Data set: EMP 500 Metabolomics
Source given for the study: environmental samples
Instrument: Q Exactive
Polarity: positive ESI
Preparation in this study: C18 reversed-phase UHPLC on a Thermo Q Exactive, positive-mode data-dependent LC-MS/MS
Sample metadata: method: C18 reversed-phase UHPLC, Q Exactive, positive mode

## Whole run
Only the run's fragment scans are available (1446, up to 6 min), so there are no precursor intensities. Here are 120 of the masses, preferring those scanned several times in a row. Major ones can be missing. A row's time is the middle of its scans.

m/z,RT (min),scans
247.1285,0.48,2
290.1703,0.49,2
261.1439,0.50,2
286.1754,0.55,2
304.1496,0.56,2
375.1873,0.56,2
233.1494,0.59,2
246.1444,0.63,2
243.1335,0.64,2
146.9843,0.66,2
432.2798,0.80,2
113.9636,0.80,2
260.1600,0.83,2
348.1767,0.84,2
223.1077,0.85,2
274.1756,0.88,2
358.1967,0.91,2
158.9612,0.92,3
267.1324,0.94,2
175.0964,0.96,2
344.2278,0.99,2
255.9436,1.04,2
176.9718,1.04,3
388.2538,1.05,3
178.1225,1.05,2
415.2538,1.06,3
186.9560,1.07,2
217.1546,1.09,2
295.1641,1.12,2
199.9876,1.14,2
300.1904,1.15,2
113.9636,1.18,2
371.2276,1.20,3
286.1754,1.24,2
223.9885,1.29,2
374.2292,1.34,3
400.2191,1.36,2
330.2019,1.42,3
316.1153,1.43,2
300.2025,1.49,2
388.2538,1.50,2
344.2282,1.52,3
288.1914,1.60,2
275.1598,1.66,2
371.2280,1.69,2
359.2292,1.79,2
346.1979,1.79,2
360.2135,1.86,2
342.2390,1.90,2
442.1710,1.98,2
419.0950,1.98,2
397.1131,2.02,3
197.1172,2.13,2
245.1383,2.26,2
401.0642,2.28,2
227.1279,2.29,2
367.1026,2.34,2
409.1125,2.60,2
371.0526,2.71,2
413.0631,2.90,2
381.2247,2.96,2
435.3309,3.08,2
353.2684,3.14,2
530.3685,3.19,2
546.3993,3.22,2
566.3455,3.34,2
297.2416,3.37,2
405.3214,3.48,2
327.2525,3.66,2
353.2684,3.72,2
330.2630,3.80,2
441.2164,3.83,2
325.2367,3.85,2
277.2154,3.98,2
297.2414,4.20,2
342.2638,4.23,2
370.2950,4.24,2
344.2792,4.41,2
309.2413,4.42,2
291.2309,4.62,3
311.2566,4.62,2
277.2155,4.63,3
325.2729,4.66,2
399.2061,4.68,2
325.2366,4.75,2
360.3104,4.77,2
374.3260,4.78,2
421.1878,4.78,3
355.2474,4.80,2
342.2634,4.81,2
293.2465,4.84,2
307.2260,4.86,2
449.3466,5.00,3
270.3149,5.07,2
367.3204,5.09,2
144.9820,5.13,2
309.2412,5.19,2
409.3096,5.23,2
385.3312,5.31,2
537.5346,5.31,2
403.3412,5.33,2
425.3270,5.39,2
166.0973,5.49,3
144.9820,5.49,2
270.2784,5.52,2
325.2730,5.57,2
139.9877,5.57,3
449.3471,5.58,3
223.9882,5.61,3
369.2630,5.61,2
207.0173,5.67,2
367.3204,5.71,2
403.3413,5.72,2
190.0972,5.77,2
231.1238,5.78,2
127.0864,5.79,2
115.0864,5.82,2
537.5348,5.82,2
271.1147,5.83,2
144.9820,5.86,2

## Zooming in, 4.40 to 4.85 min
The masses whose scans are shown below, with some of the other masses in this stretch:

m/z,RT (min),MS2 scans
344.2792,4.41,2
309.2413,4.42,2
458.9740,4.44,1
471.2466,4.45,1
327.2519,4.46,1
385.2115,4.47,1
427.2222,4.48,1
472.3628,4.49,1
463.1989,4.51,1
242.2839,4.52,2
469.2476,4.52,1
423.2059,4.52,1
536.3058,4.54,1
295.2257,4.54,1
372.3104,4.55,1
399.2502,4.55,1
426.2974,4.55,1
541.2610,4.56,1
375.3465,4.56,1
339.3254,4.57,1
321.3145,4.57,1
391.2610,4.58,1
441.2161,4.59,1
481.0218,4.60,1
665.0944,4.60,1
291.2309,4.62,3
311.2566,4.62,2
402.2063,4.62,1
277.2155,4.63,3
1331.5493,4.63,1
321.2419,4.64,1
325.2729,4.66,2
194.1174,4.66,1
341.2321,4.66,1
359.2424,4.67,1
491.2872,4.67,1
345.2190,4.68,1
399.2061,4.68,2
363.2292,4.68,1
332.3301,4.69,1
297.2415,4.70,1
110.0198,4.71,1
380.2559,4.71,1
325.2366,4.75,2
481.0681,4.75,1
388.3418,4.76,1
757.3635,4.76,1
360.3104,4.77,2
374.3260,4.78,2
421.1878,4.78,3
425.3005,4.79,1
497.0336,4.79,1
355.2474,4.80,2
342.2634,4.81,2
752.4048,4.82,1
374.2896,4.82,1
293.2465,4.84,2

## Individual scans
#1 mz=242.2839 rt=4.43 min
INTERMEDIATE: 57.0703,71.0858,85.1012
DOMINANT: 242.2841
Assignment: The ion is C16H36N+.
Peak assignments:
  57.0703 C4H9+ (loss of C12H27N)
  71.0858 C5H11+ (loss of C11H25N)
  85.1012 C6H13+ (loss of C10H23N)
  242.2841 C16H36N+ (precursor)

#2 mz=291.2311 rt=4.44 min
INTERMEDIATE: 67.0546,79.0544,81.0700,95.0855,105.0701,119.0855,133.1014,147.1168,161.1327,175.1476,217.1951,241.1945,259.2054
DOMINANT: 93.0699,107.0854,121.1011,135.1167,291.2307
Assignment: The ion is C19H31O2+. Class: Fatty Acyls.
Peak assignments:
  67.0546 C5H7+
  79.0544 C6H7+
  81.0700 C6H9+
  93.0699 C7H9+ (loss of C12H22O2)
  95.0855 C7H11+ (loss of C12H20O2)
  105.0701 C8H9+ (loss of C11H22O2)
  107.0854 C8H11+ (loss of C11H20O2)
  119.0855 C9H11+ (loss of C10H20O2)
  121.1011 C9H13+ (loss of C10H18O2)
  133.1014 C10H13+ (loss of C9H18O2)
  135.1167 C10H15+ (loss of C9H16O2)
  147.1168 C11H15+ (loss of C8H16O2)
  161.1327 C12H17+ (loss of C7H14O2)
  175.1476 C13H19+ (loss of C6H12O2)
  217.1951 C16H25+ (loss of C3H6O2)
  241.1945 C18H25+
  259.2054 C18H27O+ (loss of CH4O)
  291.2307 C19H31O2+ (precursor)

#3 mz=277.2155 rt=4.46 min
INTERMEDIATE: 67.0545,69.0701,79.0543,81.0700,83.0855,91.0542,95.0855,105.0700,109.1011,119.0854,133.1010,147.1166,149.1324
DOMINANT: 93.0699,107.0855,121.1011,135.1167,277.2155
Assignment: The ion is C18H29O2+.
Peak assignments:
  67.0545 C5H7+
  69.0701 C5H9+
  79.0543 C6H7+ (loss of C12H22O2)
  81.0700 C6H9+ (loss of C12H20O2)
  83.0855 C6H11+ (loss of C12H18O2)
  91.0542 C7H7+ (loss of C11H22O2)
  93.0699 C7H9+ (loss of C11H20O2)
  95.0855 C7H11+ (loss of C11H18O2)
  105.0700 C8H9+ (loss of C10H20O2)
  107.0855 C8H11+ (loss of C10H18O2)
  109.1011 C8H13+ (loss of C10H16O2)
  119.0854 C9H11+ (loss of C9H18O2)
  121.1011 C9H13+ (loss of C9H16O2)
  133.1010 C10H13+ (loss of C8H16O2)
  135.1167 C10H15+ (loss of C8H14O2)
  147.1166 C11H15+ (loss of C7H14O2)
  149.1324 C11H17+ (loss of C7H12O2)
  277.2155 C18H29O2+ (precursor)

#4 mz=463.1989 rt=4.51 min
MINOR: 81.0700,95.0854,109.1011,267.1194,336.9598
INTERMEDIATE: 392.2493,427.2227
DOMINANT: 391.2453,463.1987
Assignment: Mass differences fit HCl to 427.2227. Low-mass fragments fit 109.1011 C8H13+, 81.0700 C6H9+. Formula: undetermined. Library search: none.

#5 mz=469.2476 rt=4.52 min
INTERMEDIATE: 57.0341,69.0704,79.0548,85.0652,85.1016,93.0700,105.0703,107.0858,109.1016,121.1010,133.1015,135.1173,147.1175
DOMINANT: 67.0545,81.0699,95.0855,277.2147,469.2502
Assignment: Candidate ion formulas, none certain: C28H38O4P+ 0.59; C30H33N2O3+ 0.23. The first would be C28H37O4P as [M+H]+. Assuming C28H38O4P+: peaks explained: 147.1175 C11H15+, 135.1173 C10H15+, 133.1015 C10H13+, 121.1010 C9H13+, 109.1016 C8H13+, 107.0858 C8H11+, 105.0703 C8H9+, 95.0855 C7H11+, 93.0700 C7H9+, 85.1016 C6H13+, 85.0652 C5H9O+, 81.0699 C6H9+, 79.0548 C6H7+, 69.0704 C5H9+, 67.0545 C5H7+, 57.0341 C3H5O+. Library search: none.

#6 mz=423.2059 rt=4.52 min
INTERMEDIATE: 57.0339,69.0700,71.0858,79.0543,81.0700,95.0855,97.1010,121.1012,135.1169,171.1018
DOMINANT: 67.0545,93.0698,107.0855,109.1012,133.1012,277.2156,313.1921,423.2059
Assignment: Low-mass fragments fit 171.1018 C9H15O3+, 135.1169 C10H15+, 133.1012 C10H13+, 121.1012 C9H13+, 109.1012 C8H13+, 107.0855 C8H11+, 97.1010 C7H13+, 95.0855 C7H11+, 93.0698 C7H9+, 81.0700 C6H9+, 79.0543 C6H7+, 71.0858 C5H11+, 69.0700 C5H9+, 67.0545 C5H7+, 57.0339 C3H5O+. Formula: undetermined. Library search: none.

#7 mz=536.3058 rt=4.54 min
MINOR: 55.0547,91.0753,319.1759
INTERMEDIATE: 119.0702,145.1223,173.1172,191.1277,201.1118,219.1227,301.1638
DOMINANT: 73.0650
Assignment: Ion C25H46NO11+, likely [M+NH4]+ of C25H42O11; structure open. This ion alone may not settle the call.
Peak assignments:
  55.0547 C4H7+
  73.0650 C4H9O+
  91.0753 C4H11O2+
  119.0702 C5H11O3+
  145.1223 C8H17O2+
  173.1172 C9H17O3+
  191.1277 C9H19O4+
  201.1118 C10H17O4+
  219.1227 C10H19O5+
  301.1638 C15H25O6+
  319.1759 C15H27O7+

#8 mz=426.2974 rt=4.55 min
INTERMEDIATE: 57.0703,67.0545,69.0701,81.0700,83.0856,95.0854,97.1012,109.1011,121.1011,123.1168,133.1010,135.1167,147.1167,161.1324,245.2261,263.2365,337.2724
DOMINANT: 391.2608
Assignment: Tentative composition C20H45NO6P+. This ion alone may not settle the call.
Peak assignments:
  57.0703 C4H9+
  67.0545 C5H7+
  69.0701 C5H9+
  81.0700 C6H9+
  83.0856 C6H11+
  95.0854 C7H11+
  97.1012 C7H13+
  109.1011 C8H13+
  121.1011 C9H13+
  123.1168 C9H15+
  133.1010 C10H13+
  135.1167 C10H15+
  147.1167 C11H15+
  161.1324 C12H17+
  245.2261 C18H29+
  263.2365 C18H31O+
  391.2608 C20H40O5P+ (loss of H2O + NH3)

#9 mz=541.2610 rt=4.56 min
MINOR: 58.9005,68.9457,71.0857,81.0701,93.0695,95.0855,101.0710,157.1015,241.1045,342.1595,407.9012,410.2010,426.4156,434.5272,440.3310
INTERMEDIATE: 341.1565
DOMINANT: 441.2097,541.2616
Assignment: Elutes with scan 7, and the two masses fit one molecule, C25H42O11, as [M+NH4]+ there and [M+Na]+ here. That would make the ion C25H42NaO11+.
Candidates for C25H42O11 [M+Na]+, with the chance of each:
  CC(C)C(O)C(=O)OC(C(=O)OC(C(=O)OC(C(=O)OC(C(=O)O)C(C)C)C(C)C)C(C)C)C(C)C (in silico): 0.14
  none of these: 0.86
Peak assignments:
  71.0857 C5H11+
  81.0701 C6H9+
  93.0695 C7H9+
  95.0855 C7H11+
  157.1015 C12H13+
  241.1045 C10H18NaO5+
  341.1565 C15H26NaO7+
  541.2616 C25H42NaO11+ (precursor)

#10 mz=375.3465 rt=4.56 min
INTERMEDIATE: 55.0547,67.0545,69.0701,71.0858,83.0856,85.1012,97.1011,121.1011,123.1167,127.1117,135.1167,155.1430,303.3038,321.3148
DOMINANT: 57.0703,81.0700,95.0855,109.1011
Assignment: Level 3: related to MG 18:0, with +CH4 (+16.0313 Da). 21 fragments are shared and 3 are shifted. Formula C22H46O4, [M+H]+. The link is tentative.
Peak assignments:
  55.0547 C4H7+
  57.0703 C4H9+
  67.0545 C5H7+
  69.0701 C5H9+
  71.0858 C5H11+
  81.0700 C6H9+
  83.0856 C6H11+
  85.1012 C6H13+
  95.0855 C7H11+
  97.1011 C7H13+
  109.1011 C8H13+
  121.1011 C9H13+
  123.1167 C9H15+
  135.1167 C10H15+

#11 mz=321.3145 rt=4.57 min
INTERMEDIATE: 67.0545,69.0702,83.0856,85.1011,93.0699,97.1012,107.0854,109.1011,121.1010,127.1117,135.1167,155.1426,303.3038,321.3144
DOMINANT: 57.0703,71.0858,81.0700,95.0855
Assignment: The ion is C22H41O+.
Peak assignments:
  57.0703 C4H9+
  67.0545 C5H7+
  69.0702 C5H9+
  71.0858 C5H11+
  81.0700 C6H9+
  83.0856 C6H11+
  85.1011 C6H13+
  93.0699 C7H9+
  95.0855 C7H11+
  97.1012 C7H13+
  107.0854 C8H11+
  109.1011 C8H13+
  121.1010 C9H13+
  127.1117 C8H15O+ (loss of C14H26)
  135.1167 C10H15+ (loss of C12H26O)
  155.1426 C10H19O+ (loss of C12H22)
  303.3038 C22H39+ (loss of H2O)
  321.3144 C22H41O+ (precursor)

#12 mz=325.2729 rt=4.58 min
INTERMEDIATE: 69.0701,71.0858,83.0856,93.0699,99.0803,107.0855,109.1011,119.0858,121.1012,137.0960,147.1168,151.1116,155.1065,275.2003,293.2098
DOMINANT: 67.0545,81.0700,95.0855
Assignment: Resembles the [M+H]+ spectrum of FA 18:2;O (m/z 297.2424); the precursor differs by +C2H4. 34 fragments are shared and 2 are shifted. That gives C20H36O3 ([M+H]+). Likely change: C2H4 more (chain two carbons longer, or two methyls). The link is tentative.
Peak assignments:
  67.0545 C5H7+
  69.0701 C5H9+
  71.0858 C5H11+
  81.0700 C6H9+
  83.0856 C6H11+
  93.0699 C7H9+
  95.0855 C7H11+
  99.0803 C6H11O+
  107.0855 C8H11+
  109.1011 C8H13+
  119.0858 C9H11+
  121.1012 C9H13+
  147.1168 C11H15+

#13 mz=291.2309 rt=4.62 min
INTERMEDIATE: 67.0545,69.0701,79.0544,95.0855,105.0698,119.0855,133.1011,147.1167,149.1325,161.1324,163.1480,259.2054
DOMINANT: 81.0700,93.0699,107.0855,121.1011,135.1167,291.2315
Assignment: The ion is C19H31O2+. Class: Fatty Acyls.
Peak assignments:
  67.0545 C5H7+
  69.0701 C5H9+
  79.0544 C6H7+
  81.0700 C6H9+
  93.0699 C7H9+ (loss of C12H22O2)
  95.0855 C7H11+ (loss of C12H20O2)
  105.0698 C8H9+ (loss of C11H22O2)
  107.0855 C8H11+ (loss of C11H20O2)
  119.0855 C9H11+ (loss of C10H20O2)
  121.1011 C9H13+ (loss of C10H18O2)
  133.1011 C10H13+ (loss of C9H18O2)
  135.1167 C10H15+ (loss of C9H16O2)
  147.1167 C11H15+ (loss of C8H16O2)
  149.1325 C11H17+ (loss of C8H14O2)
  161.1324 C12H17+ (loss of C7H14O2)
  163.1480 C12H19+ (loss of C7H12O2)
  259.2054 C18H27O+ (loss of CH4O)
  291.2315 C19H31O2+ (precursor)

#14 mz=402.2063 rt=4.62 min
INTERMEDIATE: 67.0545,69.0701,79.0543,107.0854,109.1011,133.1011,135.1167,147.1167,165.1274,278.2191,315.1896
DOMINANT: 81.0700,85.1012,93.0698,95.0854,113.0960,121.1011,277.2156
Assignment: Low-mass fragments fit 147.1167 C11H15+, 135.1167 C10H15+, 133.1011 C10H13+, 121.1011 C9H13+, 109.1011 C8H13+, 107.0854 C8H11+, 95.0854 C7H11+, 93.0698 C7H9+, 85.1012 C6H13+, 81.0700 C6H9+, 79.0543 C6H7+, 69.0701 C5H9+, 67.0545 C5H7+. Formula: undetermined. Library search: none.

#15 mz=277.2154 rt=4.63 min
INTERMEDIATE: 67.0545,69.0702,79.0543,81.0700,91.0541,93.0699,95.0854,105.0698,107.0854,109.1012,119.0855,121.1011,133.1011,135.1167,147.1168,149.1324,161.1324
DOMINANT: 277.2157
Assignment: The ion is C18H29O2+. May be an in-source fragment.
Peak assignments:
  67.0545 C5H7+
  69.0702 C5H9+
  79.0543 C6H7+ (loss of C12H22O2)
  81.0700 C6H9+ (loss of C12H20O2)
  91.0541 C7H7+ (loss of C11H22O2)
  93.0699 C7H9+ (loss of C11H20O2)
  95.0854 C7H11+ (loss of C11H18O2)
  105.0698 C8H9+ (loss of C10H20O2)
  107.0854 C8H11+ (loss of C10H18O2)
  109.1012 C8H13+ (loss of C10H16O2)
  119.0855 C9H11+ (loss of C9H18O2)
  121.1011 C9H13+ (loss of C9H16O2)
  133.1011 C10H13+ (loss of C8H16O2)
  135.1167 C10H15+ (loss of C8H14O2)
  147.1168 C11H15+ (loss of C7H14O2)
  149.1324 C11H17+ (loss of C7H12O2)
  161.1324 C12H17+ (loss of C6H12O2)
  277.2157 C18H29O2+ (precursor)

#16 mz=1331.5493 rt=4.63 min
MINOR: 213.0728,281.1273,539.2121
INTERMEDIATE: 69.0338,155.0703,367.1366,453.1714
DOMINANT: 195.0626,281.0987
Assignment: Ion C60H92NaO31+, likely [M+Na]+ of C60H92O31; structure open.
Candidates for C60H92O31 [M+Na]+, with the chance of each:
  CC(O)CC(=O)OC(C)CC(=O)OC(C)CC(=O)OC(C)CC(=O)OC(C)CC(=O)OC(C)CC(=O)OC(C)CC(=O)OC(C)CC(=O)OC(C)CC(=O)OC(C)CC(=O)OC(C)CC(=O)OC(C)CC(=O)OC(C)CC(=O)OC(C)CC(=O)OC(C)CC(=O)O (in silico): 0.19
  none of these: 0.81
Peak assignments:
  69.0338 C4H5O+
  155.0703 C8H11O3+
  195.0626 C8H12NaO4+
  213.0728 C8H14NaO5+
  281.0987 C12H18NaO6+

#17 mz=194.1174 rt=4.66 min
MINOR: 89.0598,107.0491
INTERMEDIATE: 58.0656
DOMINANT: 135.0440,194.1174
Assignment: The ion is C11H16NO2+.
Candidates for C11H16NO2 [M]+, with the chance of each:
  (4-carboxyphenyl)methyl-trimethylazanium, C[N+](C)(C)Cc1ccc(C(=O)O)cc1: 0.15
  none of these: 0.85
Peak assignments:
  58.0656 C3H8N+ (loss of C8H8O2)
  107.0491 C7H7O+ (loss of C4H9NO)
  135.0440 C8H7O2+ (loss of C3H9N)
  194.1174 C11H16NO2+ (precursor)

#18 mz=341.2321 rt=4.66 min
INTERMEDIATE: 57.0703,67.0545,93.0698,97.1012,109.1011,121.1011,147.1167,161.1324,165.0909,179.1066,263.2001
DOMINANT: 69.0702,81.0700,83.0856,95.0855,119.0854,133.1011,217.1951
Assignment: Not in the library, but it fragments like Acaranoic acid (CCCCCCCCCCC1CC(C(=O)O)C(C)C(=O)O1) offset by +42.0106 = +C2H2O. (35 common, 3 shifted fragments) Likely C19H32O5, observed as [M+H]+. Most simply an acetyl group added, position undetermined. Treat the relationship as a lead only.
Peak assignments:
  57.0703 C4H9+
  67.0545 C5H7+
  69.0702 C5H9+
  81.0700 C6H9+
  83.0856 C6H11+
  93.0698 C7H9+
  95.0855 C7H11+
  97.1012 C7H13+
  109.1011 C8H13+
  119.0854 C9H11+
  121.1011 C9H13+
  133.1011 C10H13+
  147.1167 C11H15+ (loss of C8H18O5)
  161.1324 C12H17+ (loss of C7H16O5)
  165.0909 C10H13O2+ (loss of C9H20O3)
  179.1066 C11H15O2+ (loss of C8H18O3)
  217.1951 C16H25+ (loss of C3H8O5)
  263.2001 C17H27O2+ (loss of C2H6O3)

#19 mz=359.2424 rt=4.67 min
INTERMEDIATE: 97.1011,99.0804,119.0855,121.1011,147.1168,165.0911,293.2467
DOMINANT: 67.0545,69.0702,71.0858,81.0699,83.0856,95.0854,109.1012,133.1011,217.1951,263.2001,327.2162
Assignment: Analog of Isorangiformic acid (CCCCCCCCCCCCCCC(C(=O)O)C(CC(=O)O)C(=O)OC); mass difference -28.0313, -C2H4. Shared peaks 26, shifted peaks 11. Formula C19H34O6, [M+H]+. Suggests C2H4 fewer (chain two carbons shorter). The formula is firmer than the structure.
Peak assignments:
  67.0545 C5H7+
  69.0702 C5H9+
  71.0858 C5H11+
  81.0699 C6H9+
  83.0856 C6H11+
  95.0854 C7H11+
  97.1011 C7H13+
  109.1012 C8H13+
  119.0855 C9H11+
  121.1011 C9H13+
  133.1011 C10H13+
  147.1168 C11H15+
  165.0911 C10H13O2+
  217.1951 C16H25+
  263.2001 C17H27O2+
  327.2162 C18H31O5+ (loss of CH4O)

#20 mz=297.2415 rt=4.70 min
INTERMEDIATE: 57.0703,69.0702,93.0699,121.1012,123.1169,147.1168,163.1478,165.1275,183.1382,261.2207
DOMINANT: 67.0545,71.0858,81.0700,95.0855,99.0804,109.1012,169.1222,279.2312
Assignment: The ion is C18H33O3+.
Peak assignments:
  57.0703 C4H9+
  67.0545 C5H7+
  69.0702 C5H9+
  71.0858 C5H11+
  81.0700 C6H9+
  93.0699 C7H9+
  95.0855 C7H11+
  99.0804 C6H11O+ (loss of C12H22O2)
  109.1012 C8H13+ (loss of C10H20O3)
  121.1012 C9H13+ (loss of C9H20O3)
  123.1169 C9H15+ (loss of C9H18O3)
  147.1168 C11H15+
  163.1478 C12H19+ (loss of C6H14O3)
  165.1275 C11H17O+ (loss of C7H16O2)
  169.1222 C10H17O2+ (loss of C8H16O)
  183.1382 C11H19O2+ (loss of C7H14O)
  261.2207 C18H29O+ (loss of 2 H2O)
  279.2312 C18H31O2+ (loss of H2O)

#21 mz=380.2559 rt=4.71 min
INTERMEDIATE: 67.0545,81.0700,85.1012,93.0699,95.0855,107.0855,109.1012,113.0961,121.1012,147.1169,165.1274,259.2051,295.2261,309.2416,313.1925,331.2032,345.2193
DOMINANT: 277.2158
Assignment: Mass differences fit H2O + NH3 to 345.2193. Candidate ion formulas, none certain: C18H39NO5P+ 0.65. The first would be C18H38NO5P as [M+H]+. Assuming C18H39NO5P+: peaks explained: 345.2193 C18H34O4P+, 331.2032 C17H32O4P+, 313.1925 C17H30O3P+, 277.2158 C18H29O2+, 165.1274 C11H17O+, 147.1169 C11H15+, 121.1012 C9H13+, 113.0961 C7H13O+, 109.1012 C8H13+, 107.0855 C8H11+, 95.0855 C7H11+, 93.0699 C7H9+, 85.1012 C6H13+, 81.0700 C6H9+, 67.0545 C5H7+. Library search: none.

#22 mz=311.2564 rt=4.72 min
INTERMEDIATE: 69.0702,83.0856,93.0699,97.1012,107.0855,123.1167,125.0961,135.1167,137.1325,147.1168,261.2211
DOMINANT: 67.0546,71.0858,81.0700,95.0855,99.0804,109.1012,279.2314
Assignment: The ion is C19H35O3+.
Peak assignments:
  67.0546 C5H7+
  69.0702 C5H9+
  71.0858 C5H11+
  81.0700 C6H9+
  83.0856 C6H11+
  93.0699 C7H9+
  95.0855 C7H11+
  97.1012 C7H13+
  99.0804 C6H11O+
  107.0855 C8H11+
  109.1012 C8H13+
  123.1167 C9H15+ (loss of C10H20O3)
  125.0961 C8H13O+ (loss of C11H22O2)
  135.1167 C10H15+ (loss of C9H20O3)
  137.1325 C10H17+ (loss of C9H18O3)
  147.1168 C11H15+
  261.2211 C18H29O+
  279.2314 C18H31O2+ (loss of CH4O)

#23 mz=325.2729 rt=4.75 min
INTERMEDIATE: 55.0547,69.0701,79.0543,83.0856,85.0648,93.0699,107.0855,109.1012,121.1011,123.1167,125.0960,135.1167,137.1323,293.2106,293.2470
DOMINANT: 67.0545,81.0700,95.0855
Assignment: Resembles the [M+H]+ spectrum of FA 20:3 (m/z 307.2632); the precursor differs by +H2O. (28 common, 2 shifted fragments) Ion formula C20H37O3+. Probably water added: a hydrated form, or a less dehydrated ion of the same compound; the site is not known. Treat the relationship as a lead only.
Peak assignments:
  55.0547 C4H7+
  67.0545 C5H7+
  69.0701 C5H9+
  79.0543 C6H7+
  81.0700 C6H9+
  83.0856 C6H11+
  85.0648 C5H9O+
  93.0699 C7H9+
  95.0855 C7H11+
  107.0855 C8H11+
  109.1012 C8H13+
  121.1011 C9H13+
  123.1167 C9H15+
  125.0960 C8H13O+
  135.1167 C10H15+ (loss of C10H22O3)
  137.1323 C10H17+ (loss of C10H20O3)

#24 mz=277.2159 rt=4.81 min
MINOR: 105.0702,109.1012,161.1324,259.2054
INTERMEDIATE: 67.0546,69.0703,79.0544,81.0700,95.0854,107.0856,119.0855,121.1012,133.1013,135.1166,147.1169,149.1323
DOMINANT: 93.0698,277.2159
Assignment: The ion is C18H29O2+.
Peak assignments:
  67.0546 C5H7+
  69.0703 C5H9+
  79.0544 C6H7+ (loss of C12H22O2)
  81.0700 C6H9+ (loss of C12H20O2)
  93.0698 C7H9+ (loss of C11H20O2)
  95.0854 C7H11+ (loss of C11H18O2)
  105.0702 C8H9+ (loss of C10H20O2)
  107.0856 C8H11+ (loss of C10H18O2)
  109.1012 C8H13+ (loss of C10H16O2)
  119.0855 C9H11+ (loss of C9H18O2)
  121.1012 C9H13+ (loss of C9H16O2)
  133.1013 C10H13+ (loss of C8H16O2)
  135.1166 C10H15+ (loss of C8H14O2)
  147.1169 C11H15+ (loss of C7H14O2)
  149.1323 C11H17+ (loss of C7H12O2)
  161.1324 C12H17+ (loss of C6H12O2)
  259.2054 C18H27O+ (loss of H2O)
  277.2159 C18H29O2+ (precursor)

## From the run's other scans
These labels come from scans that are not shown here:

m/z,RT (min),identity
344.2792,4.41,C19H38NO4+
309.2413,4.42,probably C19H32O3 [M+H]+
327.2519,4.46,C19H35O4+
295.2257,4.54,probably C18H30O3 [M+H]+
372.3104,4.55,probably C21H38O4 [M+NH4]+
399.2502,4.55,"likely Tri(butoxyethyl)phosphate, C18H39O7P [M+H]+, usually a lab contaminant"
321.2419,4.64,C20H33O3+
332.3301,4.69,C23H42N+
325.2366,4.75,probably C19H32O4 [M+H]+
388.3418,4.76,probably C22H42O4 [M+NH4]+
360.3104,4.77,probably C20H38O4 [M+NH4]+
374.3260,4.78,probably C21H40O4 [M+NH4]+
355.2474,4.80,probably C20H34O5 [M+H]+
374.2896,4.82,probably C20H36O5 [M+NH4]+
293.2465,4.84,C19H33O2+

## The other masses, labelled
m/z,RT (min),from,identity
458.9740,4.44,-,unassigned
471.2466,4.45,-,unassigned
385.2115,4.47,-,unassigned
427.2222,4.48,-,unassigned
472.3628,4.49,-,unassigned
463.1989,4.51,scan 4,unassigned
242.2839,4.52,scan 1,C16H36N+
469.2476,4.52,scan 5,unassigned
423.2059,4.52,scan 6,unassigned
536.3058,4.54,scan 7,probably C25H42O11 [M+NH4]+
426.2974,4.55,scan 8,tentatively C20H45NO6P+
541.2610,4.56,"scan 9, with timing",probably [M+Na]+ of the molecule that gives 536.3058 (C25H42O11)
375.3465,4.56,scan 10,probably C22H46O4 [M+H]+
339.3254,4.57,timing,probably [M+H-2H2O]+ of the molecule that gives 375.3465 (C22H46O4)
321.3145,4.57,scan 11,C22H41O+
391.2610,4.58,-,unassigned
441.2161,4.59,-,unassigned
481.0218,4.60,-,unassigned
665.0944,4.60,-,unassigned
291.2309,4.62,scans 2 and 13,C19H31O2+
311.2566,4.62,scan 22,C19H35O3+
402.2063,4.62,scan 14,unassigned
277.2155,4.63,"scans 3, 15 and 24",C18H29O2+
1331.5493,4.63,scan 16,probably C60H92O31 [M+Na]+
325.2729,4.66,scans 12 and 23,probably C20H36O3 [M+H]+
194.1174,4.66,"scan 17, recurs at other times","C11H16NO2+ (perhaps background, or a peak's tail)"
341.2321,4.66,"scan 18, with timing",probably [M+H-H2O]+ of the molecule that gives 359.2424 (C19H34O6)
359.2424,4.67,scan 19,probably C19H34O6 [M+H]+
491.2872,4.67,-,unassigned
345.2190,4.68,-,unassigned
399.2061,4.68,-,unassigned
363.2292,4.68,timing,probably [M+K]+ of the molecule that gives 325.2729 (C20H36O3)
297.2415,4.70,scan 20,C18H33O3+
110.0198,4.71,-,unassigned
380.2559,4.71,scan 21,unassigned
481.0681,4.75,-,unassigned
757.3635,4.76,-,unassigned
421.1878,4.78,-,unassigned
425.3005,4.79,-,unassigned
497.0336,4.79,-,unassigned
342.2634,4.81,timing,probably [M+NH4]+ of the molecule that gives 325.2366 (C19H32O4)
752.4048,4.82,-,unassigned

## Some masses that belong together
- At 4.54 min, 2 masses probably come from one molecule, C25H42O11: 536.3058 [M+NH4]+ and 541.2610 [M+Na]+.
- At 4.56 min, 2 masses probably come from one molecule, C22H46O4: 375.3465 [M+H]+ and 339.3254 [M+H-2H2O]+.
- At 4.66 min, 2 masses probably come from one molecule, C20H36O3: 325.2729 [M+H]+ and 363.2292 [M+K]+.
- At 4.67 min, 2 masses probably come from one molecule, C19H34O6: 359.2424 [M+H]+ and 341.2321 [M+H-H2O]+.
- At 4.75 min, 2 masses probably come from one molecule, C19H32O4: 325.2366 [M+H]+ and 342.2634 [M+NH4]+.